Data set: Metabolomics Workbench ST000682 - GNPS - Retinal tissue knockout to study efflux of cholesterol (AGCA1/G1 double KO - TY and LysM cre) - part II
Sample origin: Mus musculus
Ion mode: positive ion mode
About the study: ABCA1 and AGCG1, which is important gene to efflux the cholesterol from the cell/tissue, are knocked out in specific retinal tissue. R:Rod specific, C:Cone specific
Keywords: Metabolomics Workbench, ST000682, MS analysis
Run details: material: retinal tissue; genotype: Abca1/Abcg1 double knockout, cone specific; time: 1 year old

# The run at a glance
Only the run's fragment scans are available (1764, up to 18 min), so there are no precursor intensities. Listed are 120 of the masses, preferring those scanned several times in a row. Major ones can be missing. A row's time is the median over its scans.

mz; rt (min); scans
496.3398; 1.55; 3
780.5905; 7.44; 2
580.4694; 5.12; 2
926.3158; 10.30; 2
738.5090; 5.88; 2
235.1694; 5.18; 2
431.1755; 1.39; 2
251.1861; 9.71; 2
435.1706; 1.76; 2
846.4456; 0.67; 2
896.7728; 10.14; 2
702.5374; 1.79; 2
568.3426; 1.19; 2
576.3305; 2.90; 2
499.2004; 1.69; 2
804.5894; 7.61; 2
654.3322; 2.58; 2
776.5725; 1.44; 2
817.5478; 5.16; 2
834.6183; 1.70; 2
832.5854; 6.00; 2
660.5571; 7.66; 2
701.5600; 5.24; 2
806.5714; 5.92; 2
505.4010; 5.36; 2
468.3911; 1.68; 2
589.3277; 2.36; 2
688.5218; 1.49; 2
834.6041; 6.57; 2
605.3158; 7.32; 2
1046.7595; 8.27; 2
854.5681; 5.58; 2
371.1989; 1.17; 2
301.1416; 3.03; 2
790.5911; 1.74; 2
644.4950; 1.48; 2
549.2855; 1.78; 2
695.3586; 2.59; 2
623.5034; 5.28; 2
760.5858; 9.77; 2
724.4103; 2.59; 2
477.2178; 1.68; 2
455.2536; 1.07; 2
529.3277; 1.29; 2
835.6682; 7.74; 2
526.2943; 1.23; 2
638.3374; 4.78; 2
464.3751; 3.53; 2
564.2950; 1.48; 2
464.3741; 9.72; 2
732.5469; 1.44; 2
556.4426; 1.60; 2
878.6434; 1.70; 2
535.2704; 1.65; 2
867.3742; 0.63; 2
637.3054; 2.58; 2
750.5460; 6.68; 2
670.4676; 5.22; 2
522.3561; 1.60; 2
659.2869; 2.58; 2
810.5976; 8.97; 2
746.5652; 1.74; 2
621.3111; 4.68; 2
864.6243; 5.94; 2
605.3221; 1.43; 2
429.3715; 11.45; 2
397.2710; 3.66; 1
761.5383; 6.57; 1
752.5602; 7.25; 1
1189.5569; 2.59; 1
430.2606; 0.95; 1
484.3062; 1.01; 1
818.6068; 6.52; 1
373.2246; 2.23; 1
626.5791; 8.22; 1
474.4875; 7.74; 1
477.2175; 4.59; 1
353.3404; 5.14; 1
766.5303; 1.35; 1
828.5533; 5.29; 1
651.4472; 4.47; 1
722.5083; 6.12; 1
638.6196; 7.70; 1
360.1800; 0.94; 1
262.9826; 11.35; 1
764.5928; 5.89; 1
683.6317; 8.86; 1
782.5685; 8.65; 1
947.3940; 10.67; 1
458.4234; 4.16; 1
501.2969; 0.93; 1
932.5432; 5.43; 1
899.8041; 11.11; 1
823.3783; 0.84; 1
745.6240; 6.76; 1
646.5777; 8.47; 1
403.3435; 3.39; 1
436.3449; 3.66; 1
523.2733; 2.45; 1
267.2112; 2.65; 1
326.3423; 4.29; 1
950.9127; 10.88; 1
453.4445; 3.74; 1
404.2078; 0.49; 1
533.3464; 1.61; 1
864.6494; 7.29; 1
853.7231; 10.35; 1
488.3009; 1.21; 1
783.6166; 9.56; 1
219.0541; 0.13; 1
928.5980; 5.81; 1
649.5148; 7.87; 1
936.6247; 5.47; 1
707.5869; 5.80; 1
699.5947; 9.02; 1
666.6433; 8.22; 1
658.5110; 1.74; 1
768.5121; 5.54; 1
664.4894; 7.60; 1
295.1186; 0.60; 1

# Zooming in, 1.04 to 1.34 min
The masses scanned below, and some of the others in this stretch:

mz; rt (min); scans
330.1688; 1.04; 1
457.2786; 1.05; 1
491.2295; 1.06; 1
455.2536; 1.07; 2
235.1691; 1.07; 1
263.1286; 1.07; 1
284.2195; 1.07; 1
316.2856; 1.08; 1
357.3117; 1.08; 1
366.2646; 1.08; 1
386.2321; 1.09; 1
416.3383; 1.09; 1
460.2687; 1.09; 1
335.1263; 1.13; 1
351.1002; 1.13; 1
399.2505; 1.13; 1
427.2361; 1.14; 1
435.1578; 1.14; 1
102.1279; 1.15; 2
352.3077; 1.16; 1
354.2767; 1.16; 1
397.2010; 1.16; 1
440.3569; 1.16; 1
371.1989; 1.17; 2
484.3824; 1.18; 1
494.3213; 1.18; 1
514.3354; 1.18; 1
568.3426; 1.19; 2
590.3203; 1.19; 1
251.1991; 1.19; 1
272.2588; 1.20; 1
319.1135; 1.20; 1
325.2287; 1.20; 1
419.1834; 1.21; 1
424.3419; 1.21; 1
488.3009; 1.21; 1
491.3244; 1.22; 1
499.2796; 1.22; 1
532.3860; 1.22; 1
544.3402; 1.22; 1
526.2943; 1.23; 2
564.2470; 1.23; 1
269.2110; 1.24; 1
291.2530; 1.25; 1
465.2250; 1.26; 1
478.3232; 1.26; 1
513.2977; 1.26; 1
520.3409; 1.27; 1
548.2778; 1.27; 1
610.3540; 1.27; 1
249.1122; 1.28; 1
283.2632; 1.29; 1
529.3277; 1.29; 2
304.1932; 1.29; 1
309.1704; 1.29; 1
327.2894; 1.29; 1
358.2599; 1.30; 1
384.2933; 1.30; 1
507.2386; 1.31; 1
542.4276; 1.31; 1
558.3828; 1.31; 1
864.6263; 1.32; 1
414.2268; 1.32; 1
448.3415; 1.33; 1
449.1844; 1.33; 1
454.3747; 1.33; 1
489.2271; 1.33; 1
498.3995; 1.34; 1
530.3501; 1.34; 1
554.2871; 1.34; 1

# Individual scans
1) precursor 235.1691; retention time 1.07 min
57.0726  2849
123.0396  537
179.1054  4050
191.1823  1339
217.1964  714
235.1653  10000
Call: C15H23O2+; most likely C15H22O2 as [M+H]+. No structure assigned.

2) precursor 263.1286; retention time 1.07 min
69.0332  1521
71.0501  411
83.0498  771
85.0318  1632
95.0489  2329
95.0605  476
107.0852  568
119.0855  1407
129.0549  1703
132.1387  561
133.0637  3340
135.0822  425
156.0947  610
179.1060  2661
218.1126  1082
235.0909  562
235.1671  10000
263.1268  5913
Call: Ion formula probably C15H19O4+.

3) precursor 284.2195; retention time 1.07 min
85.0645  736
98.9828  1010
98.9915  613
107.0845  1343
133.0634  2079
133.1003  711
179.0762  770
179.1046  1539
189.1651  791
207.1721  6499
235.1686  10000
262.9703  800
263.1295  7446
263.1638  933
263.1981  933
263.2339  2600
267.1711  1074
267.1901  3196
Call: Not annotated.

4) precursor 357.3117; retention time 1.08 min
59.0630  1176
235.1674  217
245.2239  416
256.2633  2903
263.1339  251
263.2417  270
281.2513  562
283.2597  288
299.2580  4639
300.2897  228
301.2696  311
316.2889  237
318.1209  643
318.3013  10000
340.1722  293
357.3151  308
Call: Ion formula probably C20H41N2O3+. This ion alone may not settle the call.
Peaks: 256.2633 C16H34NO+ | 299.2580 C18H35O3+ loss of C2H6N2 | 318.3013 C18H40NO3+ loss of C2HN | 357.3151 C20H41N2O3+ (precursor)

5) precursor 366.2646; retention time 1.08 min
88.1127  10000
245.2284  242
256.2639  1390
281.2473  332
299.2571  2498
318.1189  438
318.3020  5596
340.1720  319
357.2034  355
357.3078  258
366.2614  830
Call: Ion formula probably C21H36NO4+. This scan alone may not settle the call.
Peaks: 88.1127 C5H14N+ | 299.2571 C18H35O3+ loss of C3HNO | 366.2614 C21H36NO4+ (precursor)

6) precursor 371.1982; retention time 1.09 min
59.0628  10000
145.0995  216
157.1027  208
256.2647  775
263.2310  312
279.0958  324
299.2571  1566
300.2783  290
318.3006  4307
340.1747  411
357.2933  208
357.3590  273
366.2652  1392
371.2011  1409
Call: Ion formula probably C21H27N2O4+. This ion alone may not settle the call. Much of the strong signal is not assigned to this ion.

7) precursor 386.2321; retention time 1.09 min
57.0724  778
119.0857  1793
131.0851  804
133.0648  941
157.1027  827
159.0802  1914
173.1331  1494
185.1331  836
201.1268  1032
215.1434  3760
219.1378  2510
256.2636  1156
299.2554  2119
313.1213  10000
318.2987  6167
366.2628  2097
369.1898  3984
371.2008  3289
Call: Fragments with one fitting formula: 173.1331 C13H17+, 131.0851 C10H11+, 119.0857 C9H11+.

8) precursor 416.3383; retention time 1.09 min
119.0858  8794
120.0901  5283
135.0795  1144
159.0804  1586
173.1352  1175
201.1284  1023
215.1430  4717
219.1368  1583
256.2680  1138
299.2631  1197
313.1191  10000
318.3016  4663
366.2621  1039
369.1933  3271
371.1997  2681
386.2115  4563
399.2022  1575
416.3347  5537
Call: Fragments with one fitting formula: 119.0858 C9H11+.

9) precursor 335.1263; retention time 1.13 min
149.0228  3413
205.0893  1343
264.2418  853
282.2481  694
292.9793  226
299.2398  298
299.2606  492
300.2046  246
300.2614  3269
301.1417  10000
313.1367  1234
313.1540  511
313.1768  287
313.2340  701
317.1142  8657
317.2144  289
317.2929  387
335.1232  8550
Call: Ion formula C16H24KO5+; adduct and structure open. This ion alone may not settle the call.

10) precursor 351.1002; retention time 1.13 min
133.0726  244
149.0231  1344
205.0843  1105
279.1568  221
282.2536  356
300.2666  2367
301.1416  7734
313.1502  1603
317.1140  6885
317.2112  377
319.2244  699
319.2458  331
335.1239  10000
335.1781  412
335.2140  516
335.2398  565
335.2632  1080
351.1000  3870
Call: Ion formula C19H20KO4+; adduct and structure open. This ion alone may not settle the call. Much of the strong signal is not assigned to this ion.

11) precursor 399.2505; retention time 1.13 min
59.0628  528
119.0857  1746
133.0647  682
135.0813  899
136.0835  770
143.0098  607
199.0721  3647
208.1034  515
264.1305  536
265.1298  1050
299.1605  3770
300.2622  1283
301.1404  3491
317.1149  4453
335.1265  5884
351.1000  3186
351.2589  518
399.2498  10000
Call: Ion formula probably C18H40O7P+.

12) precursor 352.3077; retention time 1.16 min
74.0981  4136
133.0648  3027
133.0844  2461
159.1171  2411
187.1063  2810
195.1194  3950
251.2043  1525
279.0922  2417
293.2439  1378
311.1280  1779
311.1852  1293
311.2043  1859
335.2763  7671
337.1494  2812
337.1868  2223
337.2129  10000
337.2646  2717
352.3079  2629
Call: Unknown.

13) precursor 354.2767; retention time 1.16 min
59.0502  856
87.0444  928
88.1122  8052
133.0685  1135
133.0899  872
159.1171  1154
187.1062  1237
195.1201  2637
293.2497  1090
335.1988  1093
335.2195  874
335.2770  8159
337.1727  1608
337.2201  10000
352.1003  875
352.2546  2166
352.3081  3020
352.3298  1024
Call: Fragments with one fitting formula: 159.1171 C12H15+, 88.1122 C5H14N+, 87.0444 C4H7O2+.

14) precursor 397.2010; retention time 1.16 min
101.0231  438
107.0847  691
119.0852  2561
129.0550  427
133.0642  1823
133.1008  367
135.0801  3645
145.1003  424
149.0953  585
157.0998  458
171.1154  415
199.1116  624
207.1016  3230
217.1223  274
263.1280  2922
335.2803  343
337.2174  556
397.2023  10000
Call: Ion formula probably C24H29O5+.
Peaks: 101.0231 C4H5O3+ | 107.0847 C8H11+ | 119.0852 C9H11+ | 129.0550 C6H9O3+ | 133.0642 C9H9O+ | 133.1008 C10H13+ | 135.0801 C9H11O+ | 145.1003 C11H13+ | 149.0953 C10H13O+ | 199.1116 C14H15O+ | 207.1016 C12H15O3+ | 217.1223 C14H17O2+ | 263.1280 C15H19O4+ | 397.2023 C24H29O5+ (precursor)
Possible structures for C24H30O6 [M+H-H2O]+ (probability): Dimethyldibenzylidene sorbitol, Cc1ccc(C2OC3COC(c4ccc(C)c(C)c4)OC3C(C(O)CO)O2)cc1C (0.10) | Cc1cc(C)cc(C2OC3COC(c4cc(C)cc(C)c4)OC3C(C(O)CO)O2)c1 (0.03) | none of these (0.87)

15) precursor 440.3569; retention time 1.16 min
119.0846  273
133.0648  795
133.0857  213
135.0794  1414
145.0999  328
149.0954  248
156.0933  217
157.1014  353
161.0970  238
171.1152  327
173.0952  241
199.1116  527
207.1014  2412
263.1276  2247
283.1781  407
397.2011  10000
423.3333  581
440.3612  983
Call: C22H50NO7+; most likely C22H46O7 as [M+NH4]+. No structure assigned. Much of the strong signal is not assigned to this ion.

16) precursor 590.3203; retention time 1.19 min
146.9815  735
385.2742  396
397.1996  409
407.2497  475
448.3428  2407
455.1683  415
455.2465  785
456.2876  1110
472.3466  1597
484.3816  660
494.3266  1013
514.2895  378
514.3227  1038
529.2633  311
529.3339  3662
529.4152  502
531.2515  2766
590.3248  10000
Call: Ion formula probably C30H50NNaO7P+. This scan alone may not settle the call.

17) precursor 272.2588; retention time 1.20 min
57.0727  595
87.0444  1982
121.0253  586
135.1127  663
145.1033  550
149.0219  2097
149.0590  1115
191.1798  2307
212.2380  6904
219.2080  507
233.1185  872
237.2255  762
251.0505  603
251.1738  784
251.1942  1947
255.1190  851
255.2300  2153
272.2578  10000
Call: C16H34NO2+; most likely C16H33NO2 as [M+H]+. No structure assigned.
Peaks: 87.0444 C4H7O2+ | 191.1798 C14H23+ | 212.2380 C14H30N+ loss of C2H4O2 | 272.2578 C16H34NO2+ (precursor)

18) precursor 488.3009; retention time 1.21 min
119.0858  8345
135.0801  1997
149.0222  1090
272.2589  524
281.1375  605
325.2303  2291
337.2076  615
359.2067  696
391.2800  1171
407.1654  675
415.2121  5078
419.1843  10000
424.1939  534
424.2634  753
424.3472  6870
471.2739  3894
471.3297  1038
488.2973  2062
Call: Precursor loses NH3 to 471.2739. Fragments with one fitting formula: 119.0858 C9H11+.

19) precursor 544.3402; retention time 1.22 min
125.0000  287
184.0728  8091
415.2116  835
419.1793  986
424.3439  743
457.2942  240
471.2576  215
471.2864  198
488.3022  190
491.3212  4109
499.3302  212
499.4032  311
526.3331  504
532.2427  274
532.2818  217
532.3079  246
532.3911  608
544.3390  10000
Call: Tentatively the lipid LPC 20:4 (C28H50NO7P, [M+H]+).
Peaks: 184.0728 C5H15NO4P+ | 415.2116 C20H34NO6P+• | 424.3439 C25H46NO4+ | 544.3390 C28H51NO7P+ (precursor)

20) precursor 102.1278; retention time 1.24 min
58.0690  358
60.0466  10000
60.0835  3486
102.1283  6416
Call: Ion formula probably C6H16N+. Much of the strong signal is not assigned to this ion.

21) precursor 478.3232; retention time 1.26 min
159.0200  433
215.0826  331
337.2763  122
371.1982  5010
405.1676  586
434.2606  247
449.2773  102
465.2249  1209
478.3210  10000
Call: Ion formula probably C33H40N3+.

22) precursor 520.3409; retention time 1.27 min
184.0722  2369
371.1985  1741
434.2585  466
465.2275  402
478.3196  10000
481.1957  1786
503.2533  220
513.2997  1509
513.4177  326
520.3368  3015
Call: Ion formula probably C26H51NO7P+. Much of the strong signal is not assigned to this ion.

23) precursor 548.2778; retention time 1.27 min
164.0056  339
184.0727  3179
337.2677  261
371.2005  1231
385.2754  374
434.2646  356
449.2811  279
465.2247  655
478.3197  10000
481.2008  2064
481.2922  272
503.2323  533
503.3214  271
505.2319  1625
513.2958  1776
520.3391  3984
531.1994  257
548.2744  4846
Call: Ion formula probably C27H44NNaO7P+. This ion alone may not settle the call.

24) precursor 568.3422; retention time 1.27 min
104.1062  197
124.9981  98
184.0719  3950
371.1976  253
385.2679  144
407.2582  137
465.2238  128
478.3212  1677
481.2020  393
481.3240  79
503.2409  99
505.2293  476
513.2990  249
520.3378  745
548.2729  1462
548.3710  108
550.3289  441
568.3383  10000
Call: [M+H]+ of LPC 22:6, C30H50NO7P (rule-based lipid annotation).
Peaks: 104.1062 C5H14NO+ | 371.1976 C19H32O5P+ | 478.3212 C28H47O4P+• | 513.2990 C27H46O7P+ loss of C3H5N | 550.3289 C30H49NO6P+ loss of H2O | 568.3383 C30H51NO7P+ (precursor)

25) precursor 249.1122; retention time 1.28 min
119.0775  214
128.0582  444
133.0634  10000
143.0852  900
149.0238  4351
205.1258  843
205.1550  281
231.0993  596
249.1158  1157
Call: Ion formula C14H17O4+; adduct and structure open. This scan alone may not settle the call.

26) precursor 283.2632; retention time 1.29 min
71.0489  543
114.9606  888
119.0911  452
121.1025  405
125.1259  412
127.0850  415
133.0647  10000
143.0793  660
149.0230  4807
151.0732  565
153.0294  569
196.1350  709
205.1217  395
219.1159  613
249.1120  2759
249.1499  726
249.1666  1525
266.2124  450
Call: Ion formula probably C18H35O2+.

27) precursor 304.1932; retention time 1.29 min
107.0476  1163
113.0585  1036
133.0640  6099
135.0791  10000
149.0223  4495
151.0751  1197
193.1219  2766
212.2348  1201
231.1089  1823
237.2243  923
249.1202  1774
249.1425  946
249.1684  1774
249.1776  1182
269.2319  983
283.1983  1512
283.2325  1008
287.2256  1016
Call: Ion formula probably C18H26NO3+. This spectrum alone may not be enough to confirm it.

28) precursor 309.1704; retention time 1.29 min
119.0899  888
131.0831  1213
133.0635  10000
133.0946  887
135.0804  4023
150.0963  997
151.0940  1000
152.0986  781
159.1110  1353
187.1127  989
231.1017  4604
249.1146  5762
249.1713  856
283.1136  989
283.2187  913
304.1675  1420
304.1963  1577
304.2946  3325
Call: Ion formula probably C17H25O5+.

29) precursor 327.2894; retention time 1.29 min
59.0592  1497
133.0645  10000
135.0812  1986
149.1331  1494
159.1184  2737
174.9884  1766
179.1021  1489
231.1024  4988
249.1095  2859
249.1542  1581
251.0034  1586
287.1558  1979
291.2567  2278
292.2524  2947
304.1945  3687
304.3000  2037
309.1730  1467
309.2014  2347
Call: Precursor loses H2O + NH3 to 292.2524.

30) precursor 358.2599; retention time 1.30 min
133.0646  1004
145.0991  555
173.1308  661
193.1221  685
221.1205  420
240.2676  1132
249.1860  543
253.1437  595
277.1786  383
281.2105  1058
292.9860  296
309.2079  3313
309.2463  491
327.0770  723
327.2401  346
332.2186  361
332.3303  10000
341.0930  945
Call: Ion formula probably C19H36NO5+. Much of the strong signal is not assigned to this ion.

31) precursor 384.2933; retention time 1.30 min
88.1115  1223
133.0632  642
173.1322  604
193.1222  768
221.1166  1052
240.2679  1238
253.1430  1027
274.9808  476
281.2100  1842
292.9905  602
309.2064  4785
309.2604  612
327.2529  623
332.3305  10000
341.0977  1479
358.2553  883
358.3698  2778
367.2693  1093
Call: Fragments with one fitting formula: 173.1322 C13H17+, 88.1115 C5H14N+.

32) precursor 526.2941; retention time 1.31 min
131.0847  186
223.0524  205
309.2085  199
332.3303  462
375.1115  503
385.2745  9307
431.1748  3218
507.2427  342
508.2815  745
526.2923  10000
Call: lysophosphatidylethanolamine; LPE 22:6; C27H44NO7P; [M+H]+. The chain is known only by its carbons and double bonds.
Peaks: 332.3303 C23H42N+ | 385.2745 C25H37O3+ | 508.2815 C27H43NO6P+ loss of H2O | 526.2923 C27H45NO7P+ (precursor)

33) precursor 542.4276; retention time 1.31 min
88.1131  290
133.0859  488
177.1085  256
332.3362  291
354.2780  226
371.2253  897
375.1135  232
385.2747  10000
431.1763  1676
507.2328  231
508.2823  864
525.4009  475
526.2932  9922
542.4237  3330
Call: Ion formula probably C27H60NO9+. This spectrum alone may not be enough to confirm it. Much of the strong signal is not assigned to this ion.

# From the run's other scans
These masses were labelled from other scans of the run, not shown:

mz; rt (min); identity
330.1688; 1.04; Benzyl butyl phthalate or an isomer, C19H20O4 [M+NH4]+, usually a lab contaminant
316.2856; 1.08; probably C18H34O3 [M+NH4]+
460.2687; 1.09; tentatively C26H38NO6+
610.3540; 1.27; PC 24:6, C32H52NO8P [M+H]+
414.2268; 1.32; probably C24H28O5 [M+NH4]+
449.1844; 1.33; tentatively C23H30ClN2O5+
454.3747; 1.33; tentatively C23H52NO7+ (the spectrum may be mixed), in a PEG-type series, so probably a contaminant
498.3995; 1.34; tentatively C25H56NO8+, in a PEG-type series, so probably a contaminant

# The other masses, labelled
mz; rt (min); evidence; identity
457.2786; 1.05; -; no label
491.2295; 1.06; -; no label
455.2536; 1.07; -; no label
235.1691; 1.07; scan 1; probably C15H22O2 [M+H]+
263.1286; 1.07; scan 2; tentatively C15H19O4+
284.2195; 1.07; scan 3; no label
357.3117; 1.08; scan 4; tentatively C20H41N2O3+
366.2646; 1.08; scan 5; tentatively C21H36NO4+
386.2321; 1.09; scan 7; no label
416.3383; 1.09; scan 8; no label
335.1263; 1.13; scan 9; probably C16H24KO5+
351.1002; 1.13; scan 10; probably C19H20KO4+ (the spectrum may be mixed)
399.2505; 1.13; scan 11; tentatively C18H40O7P+
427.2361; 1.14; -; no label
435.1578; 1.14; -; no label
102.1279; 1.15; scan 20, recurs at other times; tentatively C6H16N+ (the spectrum may be mixed) (perhaps background, or a peak's tail)
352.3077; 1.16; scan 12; no label
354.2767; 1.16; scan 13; no label
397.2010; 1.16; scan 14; tentatively C24H29O5+
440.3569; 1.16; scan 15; probably C22H46O7 [M+NH4]+ (the spectrum may be mixed)
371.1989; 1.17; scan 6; tentatively C21H27N2O4+ (the spectrum may be mixed)
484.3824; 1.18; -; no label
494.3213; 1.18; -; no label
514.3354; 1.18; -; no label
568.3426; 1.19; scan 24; LPC 22:6, C30H50NO7P [M+H]+
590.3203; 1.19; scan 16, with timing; probably [M+Na]+ of the molecule that gives 568.3426 (LPC 22:6)
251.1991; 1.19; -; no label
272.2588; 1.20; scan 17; probably C16H33NO2 [M+H]+
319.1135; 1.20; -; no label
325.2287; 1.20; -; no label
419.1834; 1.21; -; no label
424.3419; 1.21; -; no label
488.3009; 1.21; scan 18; no label
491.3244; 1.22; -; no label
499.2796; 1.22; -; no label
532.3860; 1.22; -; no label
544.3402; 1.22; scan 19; tentatively LPC 20:4, C28H50NO7P [M+H]+
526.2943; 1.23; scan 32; LPE 22:6, C27H44NO7P [M+H]+
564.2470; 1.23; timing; probably [M+K]+ of the molecule that gives 526.2943 (LPE 22:6)
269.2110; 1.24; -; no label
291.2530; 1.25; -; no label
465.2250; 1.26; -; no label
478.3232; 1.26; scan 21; tentatively C33H40N3+
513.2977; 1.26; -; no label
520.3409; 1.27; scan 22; tentatively C26H51NO7P+ (the spectrum may be mixed)
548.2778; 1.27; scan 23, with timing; probably [M+Na]+ of the molecule that gives 526.2943 (LPE 22:6)
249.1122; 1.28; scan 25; probably C14H17O4+
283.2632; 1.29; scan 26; tentatively C18H35O2+
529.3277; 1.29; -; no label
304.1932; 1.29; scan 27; tentatively C18H26NO3+
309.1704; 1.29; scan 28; tentatively C17H25O5+
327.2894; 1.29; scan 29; no label
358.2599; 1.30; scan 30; tentatively C19H36NO5+ (the spectrum may be mixed)
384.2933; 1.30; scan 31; no label
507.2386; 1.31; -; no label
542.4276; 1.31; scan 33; tentatively C27H60NO9+ (the spectrum may be mixed), in a PEG-type series, so probably a contaminant
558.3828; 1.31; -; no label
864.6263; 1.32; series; probably an ethoxylated polymer, in a series 44.026 Da apart in neutral mass
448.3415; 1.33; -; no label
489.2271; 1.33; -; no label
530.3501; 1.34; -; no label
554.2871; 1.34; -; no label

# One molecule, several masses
- At 1.19 min, 2 masses probably come from one molecule, LPC 22:6 (C30H50NO7P): 568.3426 [M+H]+ and 590.3203 [M+Na]+.
- At 1.23 min, 3 masses probably come from one molecule, LPE 22:6 (C27H44NO7P): 526.2943 [M+H]+, 548.2778 [M+Na]+ and 564.2470 [M+K]+.